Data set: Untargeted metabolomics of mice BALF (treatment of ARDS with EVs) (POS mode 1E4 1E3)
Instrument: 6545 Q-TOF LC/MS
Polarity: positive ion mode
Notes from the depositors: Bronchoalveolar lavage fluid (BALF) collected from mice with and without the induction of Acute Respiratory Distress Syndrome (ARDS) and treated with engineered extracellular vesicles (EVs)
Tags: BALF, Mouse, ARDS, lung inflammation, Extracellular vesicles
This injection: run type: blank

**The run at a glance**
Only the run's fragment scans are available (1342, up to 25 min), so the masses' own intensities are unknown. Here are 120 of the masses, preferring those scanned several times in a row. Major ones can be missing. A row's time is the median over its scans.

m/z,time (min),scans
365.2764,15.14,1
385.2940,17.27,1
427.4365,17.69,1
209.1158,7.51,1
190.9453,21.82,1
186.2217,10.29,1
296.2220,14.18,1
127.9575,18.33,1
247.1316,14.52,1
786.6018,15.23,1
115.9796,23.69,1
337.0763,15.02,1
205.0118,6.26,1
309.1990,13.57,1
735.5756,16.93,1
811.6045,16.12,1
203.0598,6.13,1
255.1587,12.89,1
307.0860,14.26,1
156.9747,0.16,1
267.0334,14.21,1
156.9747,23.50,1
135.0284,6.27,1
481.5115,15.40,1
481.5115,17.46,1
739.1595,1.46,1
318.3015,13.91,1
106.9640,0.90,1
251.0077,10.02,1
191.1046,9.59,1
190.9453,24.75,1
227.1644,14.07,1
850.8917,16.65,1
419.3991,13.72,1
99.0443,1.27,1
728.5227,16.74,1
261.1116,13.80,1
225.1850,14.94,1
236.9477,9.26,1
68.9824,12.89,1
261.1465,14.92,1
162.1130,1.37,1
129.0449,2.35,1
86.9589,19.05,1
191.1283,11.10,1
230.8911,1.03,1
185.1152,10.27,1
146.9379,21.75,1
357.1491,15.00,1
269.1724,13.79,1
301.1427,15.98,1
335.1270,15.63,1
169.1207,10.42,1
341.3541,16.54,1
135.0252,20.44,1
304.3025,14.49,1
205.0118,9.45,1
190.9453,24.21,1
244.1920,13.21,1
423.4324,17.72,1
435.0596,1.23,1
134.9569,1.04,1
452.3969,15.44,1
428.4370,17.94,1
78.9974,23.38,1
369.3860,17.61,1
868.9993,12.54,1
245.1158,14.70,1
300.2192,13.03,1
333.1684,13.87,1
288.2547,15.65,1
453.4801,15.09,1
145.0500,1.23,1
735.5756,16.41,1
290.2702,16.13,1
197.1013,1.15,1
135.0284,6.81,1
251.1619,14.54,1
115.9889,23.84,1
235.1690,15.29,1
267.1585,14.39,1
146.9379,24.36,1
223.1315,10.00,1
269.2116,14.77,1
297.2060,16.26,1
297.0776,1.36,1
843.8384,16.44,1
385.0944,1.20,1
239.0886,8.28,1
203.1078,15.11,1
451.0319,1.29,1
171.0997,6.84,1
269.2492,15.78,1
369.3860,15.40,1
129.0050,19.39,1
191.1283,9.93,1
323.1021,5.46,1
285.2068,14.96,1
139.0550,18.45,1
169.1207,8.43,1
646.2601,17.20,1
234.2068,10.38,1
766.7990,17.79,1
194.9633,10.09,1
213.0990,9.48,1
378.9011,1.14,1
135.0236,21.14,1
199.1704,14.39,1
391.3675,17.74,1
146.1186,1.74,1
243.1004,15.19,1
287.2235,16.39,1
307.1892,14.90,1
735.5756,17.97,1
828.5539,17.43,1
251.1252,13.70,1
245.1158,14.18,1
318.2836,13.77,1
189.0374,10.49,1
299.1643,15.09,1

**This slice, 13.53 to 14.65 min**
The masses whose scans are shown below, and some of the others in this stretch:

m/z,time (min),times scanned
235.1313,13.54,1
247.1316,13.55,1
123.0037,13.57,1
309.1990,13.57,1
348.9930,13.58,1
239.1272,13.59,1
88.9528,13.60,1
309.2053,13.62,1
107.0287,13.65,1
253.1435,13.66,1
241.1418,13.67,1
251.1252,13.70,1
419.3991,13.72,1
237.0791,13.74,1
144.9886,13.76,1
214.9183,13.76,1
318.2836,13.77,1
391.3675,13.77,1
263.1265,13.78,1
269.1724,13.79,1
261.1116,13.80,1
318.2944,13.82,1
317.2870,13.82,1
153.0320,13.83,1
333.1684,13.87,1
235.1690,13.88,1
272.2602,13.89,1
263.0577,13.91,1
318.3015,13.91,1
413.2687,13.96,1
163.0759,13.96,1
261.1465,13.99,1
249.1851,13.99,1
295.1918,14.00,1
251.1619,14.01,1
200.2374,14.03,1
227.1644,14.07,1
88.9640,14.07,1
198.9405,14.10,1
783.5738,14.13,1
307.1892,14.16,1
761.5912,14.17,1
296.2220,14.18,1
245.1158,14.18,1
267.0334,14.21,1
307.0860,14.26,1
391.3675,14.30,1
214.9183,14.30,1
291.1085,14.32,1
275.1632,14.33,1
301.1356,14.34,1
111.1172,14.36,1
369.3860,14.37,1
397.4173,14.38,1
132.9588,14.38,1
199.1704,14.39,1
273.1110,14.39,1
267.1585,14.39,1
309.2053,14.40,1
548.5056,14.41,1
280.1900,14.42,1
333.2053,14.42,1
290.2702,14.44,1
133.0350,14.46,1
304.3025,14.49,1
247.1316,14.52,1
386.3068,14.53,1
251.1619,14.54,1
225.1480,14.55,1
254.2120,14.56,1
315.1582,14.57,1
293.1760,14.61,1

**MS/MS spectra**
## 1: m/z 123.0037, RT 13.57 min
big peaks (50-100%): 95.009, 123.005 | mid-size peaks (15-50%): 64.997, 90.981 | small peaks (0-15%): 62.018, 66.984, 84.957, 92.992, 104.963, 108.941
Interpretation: Reads as inorganic or metal-containing ion. A better scan would help confirm this. Estimated probability 0.76.

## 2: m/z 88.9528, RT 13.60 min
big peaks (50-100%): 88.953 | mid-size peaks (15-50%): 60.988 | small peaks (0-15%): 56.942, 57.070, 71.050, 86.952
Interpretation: Reads as inorganic or metal-containing ion. A better scan would help confirm this. Estimated probability 0.76.

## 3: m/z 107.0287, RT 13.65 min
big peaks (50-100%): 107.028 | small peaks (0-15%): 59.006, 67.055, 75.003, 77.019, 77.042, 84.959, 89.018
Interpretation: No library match. Formula: undetermined. Mass differences fit H2O to 89.018, CH2O to 77.019.

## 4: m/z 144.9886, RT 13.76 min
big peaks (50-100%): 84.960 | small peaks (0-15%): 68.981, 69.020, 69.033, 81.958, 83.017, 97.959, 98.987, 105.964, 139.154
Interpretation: Reads as inorganic or metal-containing ion. Estimated probability 0.80.

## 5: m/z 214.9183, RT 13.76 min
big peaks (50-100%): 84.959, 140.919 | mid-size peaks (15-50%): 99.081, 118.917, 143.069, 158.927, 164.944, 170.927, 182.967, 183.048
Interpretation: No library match. Formula: undetermined. Mass differences fit CO2 to 170.927.

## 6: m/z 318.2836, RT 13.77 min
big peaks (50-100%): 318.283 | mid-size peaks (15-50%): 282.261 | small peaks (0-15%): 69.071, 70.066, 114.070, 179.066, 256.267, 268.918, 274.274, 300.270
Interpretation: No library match. Formula: undetermined. Mass differences fit H2O to 300.270, 2 H2O to 282.261.

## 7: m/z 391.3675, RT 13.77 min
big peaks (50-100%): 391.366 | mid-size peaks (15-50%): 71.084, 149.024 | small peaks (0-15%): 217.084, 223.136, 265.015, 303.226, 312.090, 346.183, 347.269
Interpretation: Tentative composition C23H48N2NaO+. Another ion of the same compound would help confirm this.

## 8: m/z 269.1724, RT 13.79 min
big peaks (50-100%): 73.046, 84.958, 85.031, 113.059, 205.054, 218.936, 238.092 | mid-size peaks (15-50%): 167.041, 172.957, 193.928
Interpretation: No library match. Formula: undetermined.

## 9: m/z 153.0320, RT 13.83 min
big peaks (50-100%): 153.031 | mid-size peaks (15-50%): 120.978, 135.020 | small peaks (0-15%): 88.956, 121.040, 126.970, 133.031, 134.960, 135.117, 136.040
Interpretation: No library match. Formula: undetermined. Mass differences fit H2O to 135.020.

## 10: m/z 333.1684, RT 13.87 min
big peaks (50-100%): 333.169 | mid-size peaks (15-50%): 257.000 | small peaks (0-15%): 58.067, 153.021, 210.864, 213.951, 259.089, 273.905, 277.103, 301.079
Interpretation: Tentative composition C17H26NaO5+. A better scan would help confirm this.

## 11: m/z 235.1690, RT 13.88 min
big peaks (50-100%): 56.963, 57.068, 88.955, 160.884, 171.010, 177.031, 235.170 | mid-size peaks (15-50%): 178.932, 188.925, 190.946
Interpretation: Tentative composition C15H23O2+. Possibly formed in the source. Some main peaks are unassigned, so the spectrum may be mixed.

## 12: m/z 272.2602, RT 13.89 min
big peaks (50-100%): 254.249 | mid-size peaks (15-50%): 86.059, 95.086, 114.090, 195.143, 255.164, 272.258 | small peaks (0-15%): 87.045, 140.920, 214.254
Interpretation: Composition C16H34NO2+; not identified further. Estimated probability 0.93.
Peak assignments:
m/z 86.059 C4H8NO+ (loss of C12H26O)
m/z 87.045 C4H7O2+ (loss of C12H27N)
m/z 95.086 C7H11+
m/z 114.090 C6H12NO+ (loss of C10H22O)
m/z 214.254 C14H32N+ (loss of C2H2O2)
m/z 254.249 C16H32NO+ (loss of H2O)
m/z 272.258 precursor

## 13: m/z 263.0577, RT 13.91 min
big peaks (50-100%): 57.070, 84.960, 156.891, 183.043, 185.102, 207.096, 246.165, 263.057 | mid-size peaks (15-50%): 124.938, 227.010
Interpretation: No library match. Formula: undetermined.

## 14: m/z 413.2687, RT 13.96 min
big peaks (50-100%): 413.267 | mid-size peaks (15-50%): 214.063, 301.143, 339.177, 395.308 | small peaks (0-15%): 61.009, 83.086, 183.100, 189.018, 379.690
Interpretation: Tentative composition C24H38NaO4+. A better scan would help confirm this.

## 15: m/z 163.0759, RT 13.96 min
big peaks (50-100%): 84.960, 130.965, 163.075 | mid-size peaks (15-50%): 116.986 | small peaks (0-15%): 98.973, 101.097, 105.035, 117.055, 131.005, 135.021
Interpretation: Composition C10H11O2+; not identified further. A better scan would help confirm this. Some main peaks are unassigned, so the spectrum may be mixed.

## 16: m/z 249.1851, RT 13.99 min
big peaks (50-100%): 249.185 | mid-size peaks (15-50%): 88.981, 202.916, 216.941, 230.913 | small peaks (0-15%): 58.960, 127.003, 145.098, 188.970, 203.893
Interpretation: Composition C14H26NaO2+; not identified further. Another ion of the same compound would help confirm this. Some main peaks are unassigned, so the spectrum may be mixed.

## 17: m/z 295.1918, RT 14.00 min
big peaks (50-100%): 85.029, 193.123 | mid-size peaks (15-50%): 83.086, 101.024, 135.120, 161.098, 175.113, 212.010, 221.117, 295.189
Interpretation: Composition C17H27O4+; not identified further. Estimated probability 0.90.
Peak assignments:
m/z 83.086 C6H11+
m/z 85.029 C4H5O2+
m/z 101.024 C4H5O3+ (loss of C13H22O)
m/z 161.098 C11H13O+ (loss of C6H14O3)
m/z 175.113 C12H15O+ (loss of C5H12O3)
m/z 193.123 C12H17O2+ (loss of C5H10O2)
m/z 221.117 C13H17O3+ (loss of C4H10O)
m/z 295.189 precursor

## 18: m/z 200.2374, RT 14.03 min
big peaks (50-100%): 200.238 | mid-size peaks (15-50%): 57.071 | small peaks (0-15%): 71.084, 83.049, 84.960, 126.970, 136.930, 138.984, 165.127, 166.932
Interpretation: Composition C13H30N+; not identified further. A better scan would help confirm this.

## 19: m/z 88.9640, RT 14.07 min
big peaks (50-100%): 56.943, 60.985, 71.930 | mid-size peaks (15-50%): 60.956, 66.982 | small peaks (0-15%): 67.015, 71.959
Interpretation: Reads as inorganic or metal-containing ion. Estimated probability 0.80.

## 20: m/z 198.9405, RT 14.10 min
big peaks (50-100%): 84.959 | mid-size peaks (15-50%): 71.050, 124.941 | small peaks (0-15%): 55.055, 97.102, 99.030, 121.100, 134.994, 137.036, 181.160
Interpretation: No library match. Formula: undetermined.

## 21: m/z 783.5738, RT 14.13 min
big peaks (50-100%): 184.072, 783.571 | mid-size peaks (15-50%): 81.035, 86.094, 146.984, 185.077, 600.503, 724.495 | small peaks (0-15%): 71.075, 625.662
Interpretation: Probably PC 36:4, C44H80NO8P, as [M+H]+. The selected precursor is its M+1 isotope peak. Estimated probability 0.74.

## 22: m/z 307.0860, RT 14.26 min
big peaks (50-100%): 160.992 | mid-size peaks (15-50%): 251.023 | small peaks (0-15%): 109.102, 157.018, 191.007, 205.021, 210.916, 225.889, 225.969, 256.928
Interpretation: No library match. Candidate ion formulas, none certain: C13H15N4O3S+, score 0.34. Mass differences fit C4H8 to 251.023.

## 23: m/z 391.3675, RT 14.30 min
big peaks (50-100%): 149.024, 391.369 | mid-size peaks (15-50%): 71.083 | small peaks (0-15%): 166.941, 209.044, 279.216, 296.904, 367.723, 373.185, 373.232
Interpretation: Composition C23H48N2NaO+; not identified further. Another ion of the same compound would help confirm this.

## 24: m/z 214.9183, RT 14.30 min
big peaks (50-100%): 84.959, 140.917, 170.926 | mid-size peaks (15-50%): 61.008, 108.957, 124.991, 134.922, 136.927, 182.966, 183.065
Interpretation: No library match. Formula: undetermined. Mass differences fit C2H2O3 to 140.917.

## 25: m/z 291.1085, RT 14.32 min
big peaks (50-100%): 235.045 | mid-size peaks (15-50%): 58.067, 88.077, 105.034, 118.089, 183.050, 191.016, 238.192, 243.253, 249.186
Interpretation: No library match. Formula: undetermined. Mass differences fit C4H8 to 235.045.

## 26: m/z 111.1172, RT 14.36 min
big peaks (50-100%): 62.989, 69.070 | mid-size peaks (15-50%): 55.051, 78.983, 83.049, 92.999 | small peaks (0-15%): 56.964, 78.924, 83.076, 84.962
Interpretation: Composition C8H15+; not identified further. A better scan would help confirm this. Some main peaks are unassigned, so the spectrum may be mixed.

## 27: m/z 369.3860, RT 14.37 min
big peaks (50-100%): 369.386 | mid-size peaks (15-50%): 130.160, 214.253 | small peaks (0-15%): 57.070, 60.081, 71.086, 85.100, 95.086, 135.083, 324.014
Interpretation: Tentatively 1-octyl-3-tetradecylurea, CCCCCCCCCCCCCCNC(=O)NCCCCCCCC or a related isomer (C23H48N2O, [M+H]+). Estimated probability 0.52. Likely class: Organic carbonic acids and derivatives.
Peak assignments:
m/z 57.070 C4H9+
m/z 60.081 C3H10N+
m/z 71.086 C5H11+
m/z 85.100 C6H13+
m/z 95.086 C7H11+
m/z 130.160 C8H20N+
m/z 214.253 C14H32N+ (loss of C9H17NO)
m/z 369.386 precursor
Candidates for C23H48N2O [M+H]+, with the chance of each:
1-octyl-3-tetradecylurea, CCCCCCCCCCCCCCNC(=O)NCCCCCCCC: 0.45
other: 0.55

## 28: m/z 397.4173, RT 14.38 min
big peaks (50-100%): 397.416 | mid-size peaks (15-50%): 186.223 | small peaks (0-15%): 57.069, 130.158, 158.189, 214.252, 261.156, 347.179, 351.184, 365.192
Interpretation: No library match. Candidate ion formulas, none certain: C25H53N2O+, score 0.19.

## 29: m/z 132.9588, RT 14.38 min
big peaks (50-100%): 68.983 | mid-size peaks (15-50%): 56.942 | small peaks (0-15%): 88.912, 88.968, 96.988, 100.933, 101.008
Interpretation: Reads as inorganic or metal-containing ion. Estimated probability 0.80.

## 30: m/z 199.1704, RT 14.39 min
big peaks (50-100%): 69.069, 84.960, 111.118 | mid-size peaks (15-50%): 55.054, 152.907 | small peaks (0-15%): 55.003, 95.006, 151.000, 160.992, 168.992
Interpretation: Likely formula C12H22O2 ([M+H]+, ion C12H23O2+). A better scan would help confirm this. Estimated probability 0.80.
Peak assignments:
m/z 55.054 C4H7+ (loss of C8H16O2)
m/z 69.069 C5H9+ (loss of C7H14O2)
m/z 111.118 C8H15+ (loss of C4H8O2)

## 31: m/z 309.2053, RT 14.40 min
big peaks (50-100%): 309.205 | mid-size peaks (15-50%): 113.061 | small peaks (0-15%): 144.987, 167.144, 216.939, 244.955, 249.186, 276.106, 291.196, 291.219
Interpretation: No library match. Formula: undetermined.

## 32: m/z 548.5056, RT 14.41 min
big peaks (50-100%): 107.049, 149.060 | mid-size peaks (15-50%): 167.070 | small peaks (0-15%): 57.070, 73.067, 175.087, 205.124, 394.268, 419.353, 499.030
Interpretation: Tentative composition C35H66NO3+. Estimated probability 0.58.
Peak assignments:
m/z 57.070 C4H9+
m/z 107.049 C7H7O+
m/z 149.060 C9H9O2+
m/z 167.070 C9H11O3+
m/z 419.353 C27H47O3+ (loss of C8H19N)

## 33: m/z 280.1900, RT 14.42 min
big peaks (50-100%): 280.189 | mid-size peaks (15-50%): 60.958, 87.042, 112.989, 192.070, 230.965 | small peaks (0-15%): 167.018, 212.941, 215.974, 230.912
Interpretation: Composition C14H27NNaO3+; not identified further. Another ion of the same compound would help confirm this.

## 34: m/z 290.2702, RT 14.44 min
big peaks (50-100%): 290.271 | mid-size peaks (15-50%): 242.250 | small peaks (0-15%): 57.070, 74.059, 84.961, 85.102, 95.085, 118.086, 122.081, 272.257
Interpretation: Composition C16H36NO3+; not identified further. Estimated probability 0.94.
Peak assignments:
m/z 57.070 C4H9+
m/z 74.059 C3H8NO+
m/z 85.102 C6H13+
m/z 95.085 C7H11+
m/z 118.086 C5H12NO2+ (loss of C11H24O)
m/z 122.081 C4H12NO3+ (loss of C12H24)
m/z 242.250 C15H32NO+ (loss of CH4O2)
m/z 272.257 C16H34NO2+ (loss of H2O)
m/z 290.271 precursor

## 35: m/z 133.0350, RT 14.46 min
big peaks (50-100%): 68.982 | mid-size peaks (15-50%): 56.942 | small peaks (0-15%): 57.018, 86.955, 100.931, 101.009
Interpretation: Probably not a sample metabolite as such: magnesium adduct ion, MgC3H9O4+. Estimated probability 0.74.

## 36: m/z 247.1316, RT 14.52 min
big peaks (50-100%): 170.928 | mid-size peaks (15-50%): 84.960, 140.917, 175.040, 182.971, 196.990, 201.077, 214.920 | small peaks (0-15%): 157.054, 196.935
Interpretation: Tentative composition C13H20NaO3+. Another ion of the same compound would help confirm this. Some main peaks are unassigned, so the spectrum may be mixed.

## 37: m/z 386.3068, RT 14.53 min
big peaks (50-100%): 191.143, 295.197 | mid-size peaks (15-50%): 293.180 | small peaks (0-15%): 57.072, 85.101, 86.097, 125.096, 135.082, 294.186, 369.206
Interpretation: [M+NH4]+ of C25H36O2; best candidate, uncertain: 2,2'-Methylenebis(6-tert-butyl-4-ethylphenol), CCc1cc(Cc2cc(CC)cc(C(C)(C)C)c2O)c(O)c(C(C)(C)C)c1. A better scan would help confirm this. Estimated probability 0.55.
Peak assignments:
m/z 135.082 C9H11O+
m/z 191.143 C13H19O+ (loss of C12H21NO)
Candidates for C25H36O2 [M+NH4]+, with the chance of each:
2,2'-Methylenebis(6-tert-butyl-4-ethylphenol), CCc1cc(Cc2cc(CC)cc(C(C)(C)C)c2O)c(O)c(C(C)(C)C)c1: 0.55
Cc1cc(C(C)(C)C)c(O)c(C)c1Cc1c(C)cc(C(C)(C)C)c(O)c1C: 0.14
other: 0.31

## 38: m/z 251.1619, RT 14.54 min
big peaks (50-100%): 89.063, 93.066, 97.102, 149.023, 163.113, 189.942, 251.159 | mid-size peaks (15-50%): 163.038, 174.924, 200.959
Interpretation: Tentative composition C13H24NaO3+. Another ion of the same compound would help confirm this. Some main peaks are unassigned, so the spectrum may be mixed.

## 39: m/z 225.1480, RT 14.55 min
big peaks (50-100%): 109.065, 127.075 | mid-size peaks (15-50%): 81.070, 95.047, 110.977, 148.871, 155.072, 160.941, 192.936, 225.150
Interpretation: Tentative composition C13H21O3+. A better scan would help confirm this.

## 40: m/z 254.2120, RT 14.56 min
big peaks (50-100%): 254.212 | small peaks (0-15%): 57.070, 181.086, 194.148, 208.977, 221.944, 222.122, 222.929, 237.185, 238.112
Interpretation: Tentative composition C15H28NO2+.

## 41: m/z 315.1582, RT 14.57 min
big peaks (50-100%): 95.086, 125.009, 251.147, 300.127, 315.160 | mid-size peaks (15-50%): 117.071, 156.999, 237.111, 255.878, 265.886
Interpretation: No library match. Formula: undetermined. Mass differences fit C6H6 to 237.111.

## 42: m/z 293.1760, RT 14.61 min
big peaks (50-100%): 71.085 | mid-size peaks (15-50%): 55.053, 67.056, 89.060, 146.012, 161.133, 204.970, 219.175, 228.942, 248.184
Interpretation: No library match. Candidate ion formulas, none certain: C17H25O4+, score 0.21. Mass differences fit C2H2O3 to 219.175, C5H8O4 to 161.133.

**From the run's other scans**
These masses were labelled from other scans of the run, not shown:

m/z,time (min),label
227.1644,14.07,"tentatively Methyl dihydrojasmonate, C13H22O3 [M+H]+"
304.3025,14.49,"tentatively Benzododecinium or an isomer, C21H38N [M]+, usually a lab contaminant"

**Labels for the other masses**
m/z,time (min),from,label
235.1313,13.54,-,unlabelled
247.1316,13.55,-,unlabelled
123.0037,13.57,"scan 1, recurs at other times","probably an inorganic or metal-containing ion (perhaps background, or a peak's tail)"
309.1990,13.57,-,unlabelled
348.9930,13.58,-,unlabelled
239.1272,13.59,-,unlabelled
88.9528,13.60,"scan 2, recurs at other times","probably an inorganic or metal-containing ion (perhaps background, or a peak's tail)"
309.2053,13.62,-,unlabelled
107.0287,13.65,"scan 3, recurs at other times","unlabelled (perhaps background, or a peak's tail)"
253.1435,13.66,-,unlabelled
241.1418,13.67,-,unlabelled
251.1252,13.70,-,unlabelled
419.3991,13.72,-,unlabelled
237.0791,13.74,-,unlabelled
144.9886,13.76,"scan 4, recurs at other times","probably an inorganic or metal-containing ion (perhaps background, or a peak's tail)"
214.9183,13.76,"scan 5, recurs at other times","unlabelled (perhaps background, or a peak's tail)"
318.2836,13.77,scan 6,unlabelled
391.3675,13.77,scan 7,tentatively C23H48N2NaO+
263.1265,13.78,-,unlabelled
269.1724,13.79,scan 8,unlabelled
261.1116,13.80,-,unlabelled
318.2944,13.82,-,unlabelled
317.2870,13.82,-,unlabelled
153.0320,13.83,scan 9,unlabelled
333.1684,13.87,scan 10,tentatively C17H26NaO5+
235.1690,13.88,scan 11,tentatively C15H23O2+ (the spectrum may be mixed)
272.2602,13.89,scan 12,C16H34NO2+
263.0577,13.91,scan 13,unlabelled
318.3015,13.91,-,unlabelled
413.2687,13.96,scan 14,tentatively C24H38NaO4+
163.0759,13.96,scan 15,probably C10H11O2+ (the spectrum may be mixed)
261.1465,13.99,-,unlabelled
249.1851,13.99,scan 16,probably C14H26NaO2+ (the spectrum may be mixed)
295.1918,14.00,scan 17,C17H27O4+
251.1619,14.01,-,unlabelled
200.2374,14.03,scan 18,probably C13H30N+
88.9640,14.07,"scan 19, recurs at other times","probably an inorganic or metal-containing ion (perhaps background, or a peak's tail)"
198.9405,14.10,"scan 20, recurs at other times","unlabelled (perhaps background, or a peak's tail)"
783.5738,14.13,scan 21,perhaps an isotope peak of C44H81NO8P+
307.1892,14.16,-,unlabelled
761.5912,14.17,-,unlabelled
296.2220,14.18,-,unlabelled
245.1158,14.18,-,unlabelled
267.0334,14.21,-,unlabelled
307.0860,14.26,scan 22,unlabelled
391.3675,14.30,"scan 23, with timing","probably [M+Na]+ of the molecule that gives 369.3860 (tentatively 1-octyl-3-tetradecylurea or an isomer), usually a lab contaminant"
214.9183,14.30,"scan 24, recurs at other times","unlabelled (perhaps background, or a peak's tail)"
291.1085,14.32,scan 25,unlabelled
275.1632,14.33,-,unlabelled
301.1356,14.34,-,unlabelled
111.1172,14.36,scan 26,probably C8H15+ (the spectrum may be mixed)
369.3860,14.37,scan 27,"tentatively 1-octyl-3-tetradecylurea or an isomer, C23H48N2O [M+H]+, usually a lab contaminant"
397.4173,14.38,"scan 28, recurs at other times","unlabelled (perhaps background, or a peak's tail)"
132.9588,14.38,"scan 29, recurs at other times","probably an inorganic or metal-containing ion (perhaps background, or a peak's tail)"
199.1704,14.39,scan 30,probably C12H22O2 [M+H]+
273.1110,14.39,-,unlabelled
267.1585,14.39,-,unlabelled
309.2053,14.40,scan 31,unlabelled
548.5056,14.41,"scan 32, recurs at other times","tentatively C35H66NO3+ (perhaps background, or a peak's tail)"
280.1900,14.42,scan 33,probably C14H27NNaO3+
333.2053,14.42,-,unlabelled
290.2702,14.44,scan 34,C16H36NO3+
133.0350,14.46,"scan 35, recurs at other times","probably a magnesium adduct ion (perhaps background, or a peak's tail)"
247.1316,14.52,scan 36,tentatively C13H20NaO3+ (the spectrum may be mixed)
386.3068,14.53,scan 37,"tentatively 2,2'-Methylenebis(6-tert-butyl-4-ethylphenol), C25H36O2 [M+NH4]+, usually a lab contaminant"
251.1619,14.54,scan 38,tentatively C13H24NaO3+ (the spectrum may be mixed)
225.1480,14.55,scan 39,tentatively C13H21O3+
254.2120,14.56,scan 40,tentatively C15H28NO2+
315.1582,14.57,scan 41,unlabelled
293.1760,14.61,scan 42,unlabelled

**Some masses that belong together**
- At 14.37 min, 2 masses probably come from one molecule, tentatively 1-octyl-3-tetradecylurea or an isomer (C23H48N2O), usually a lab contaminant: 369.3860 [M+H]+ and 391.3675 [M+Na]+.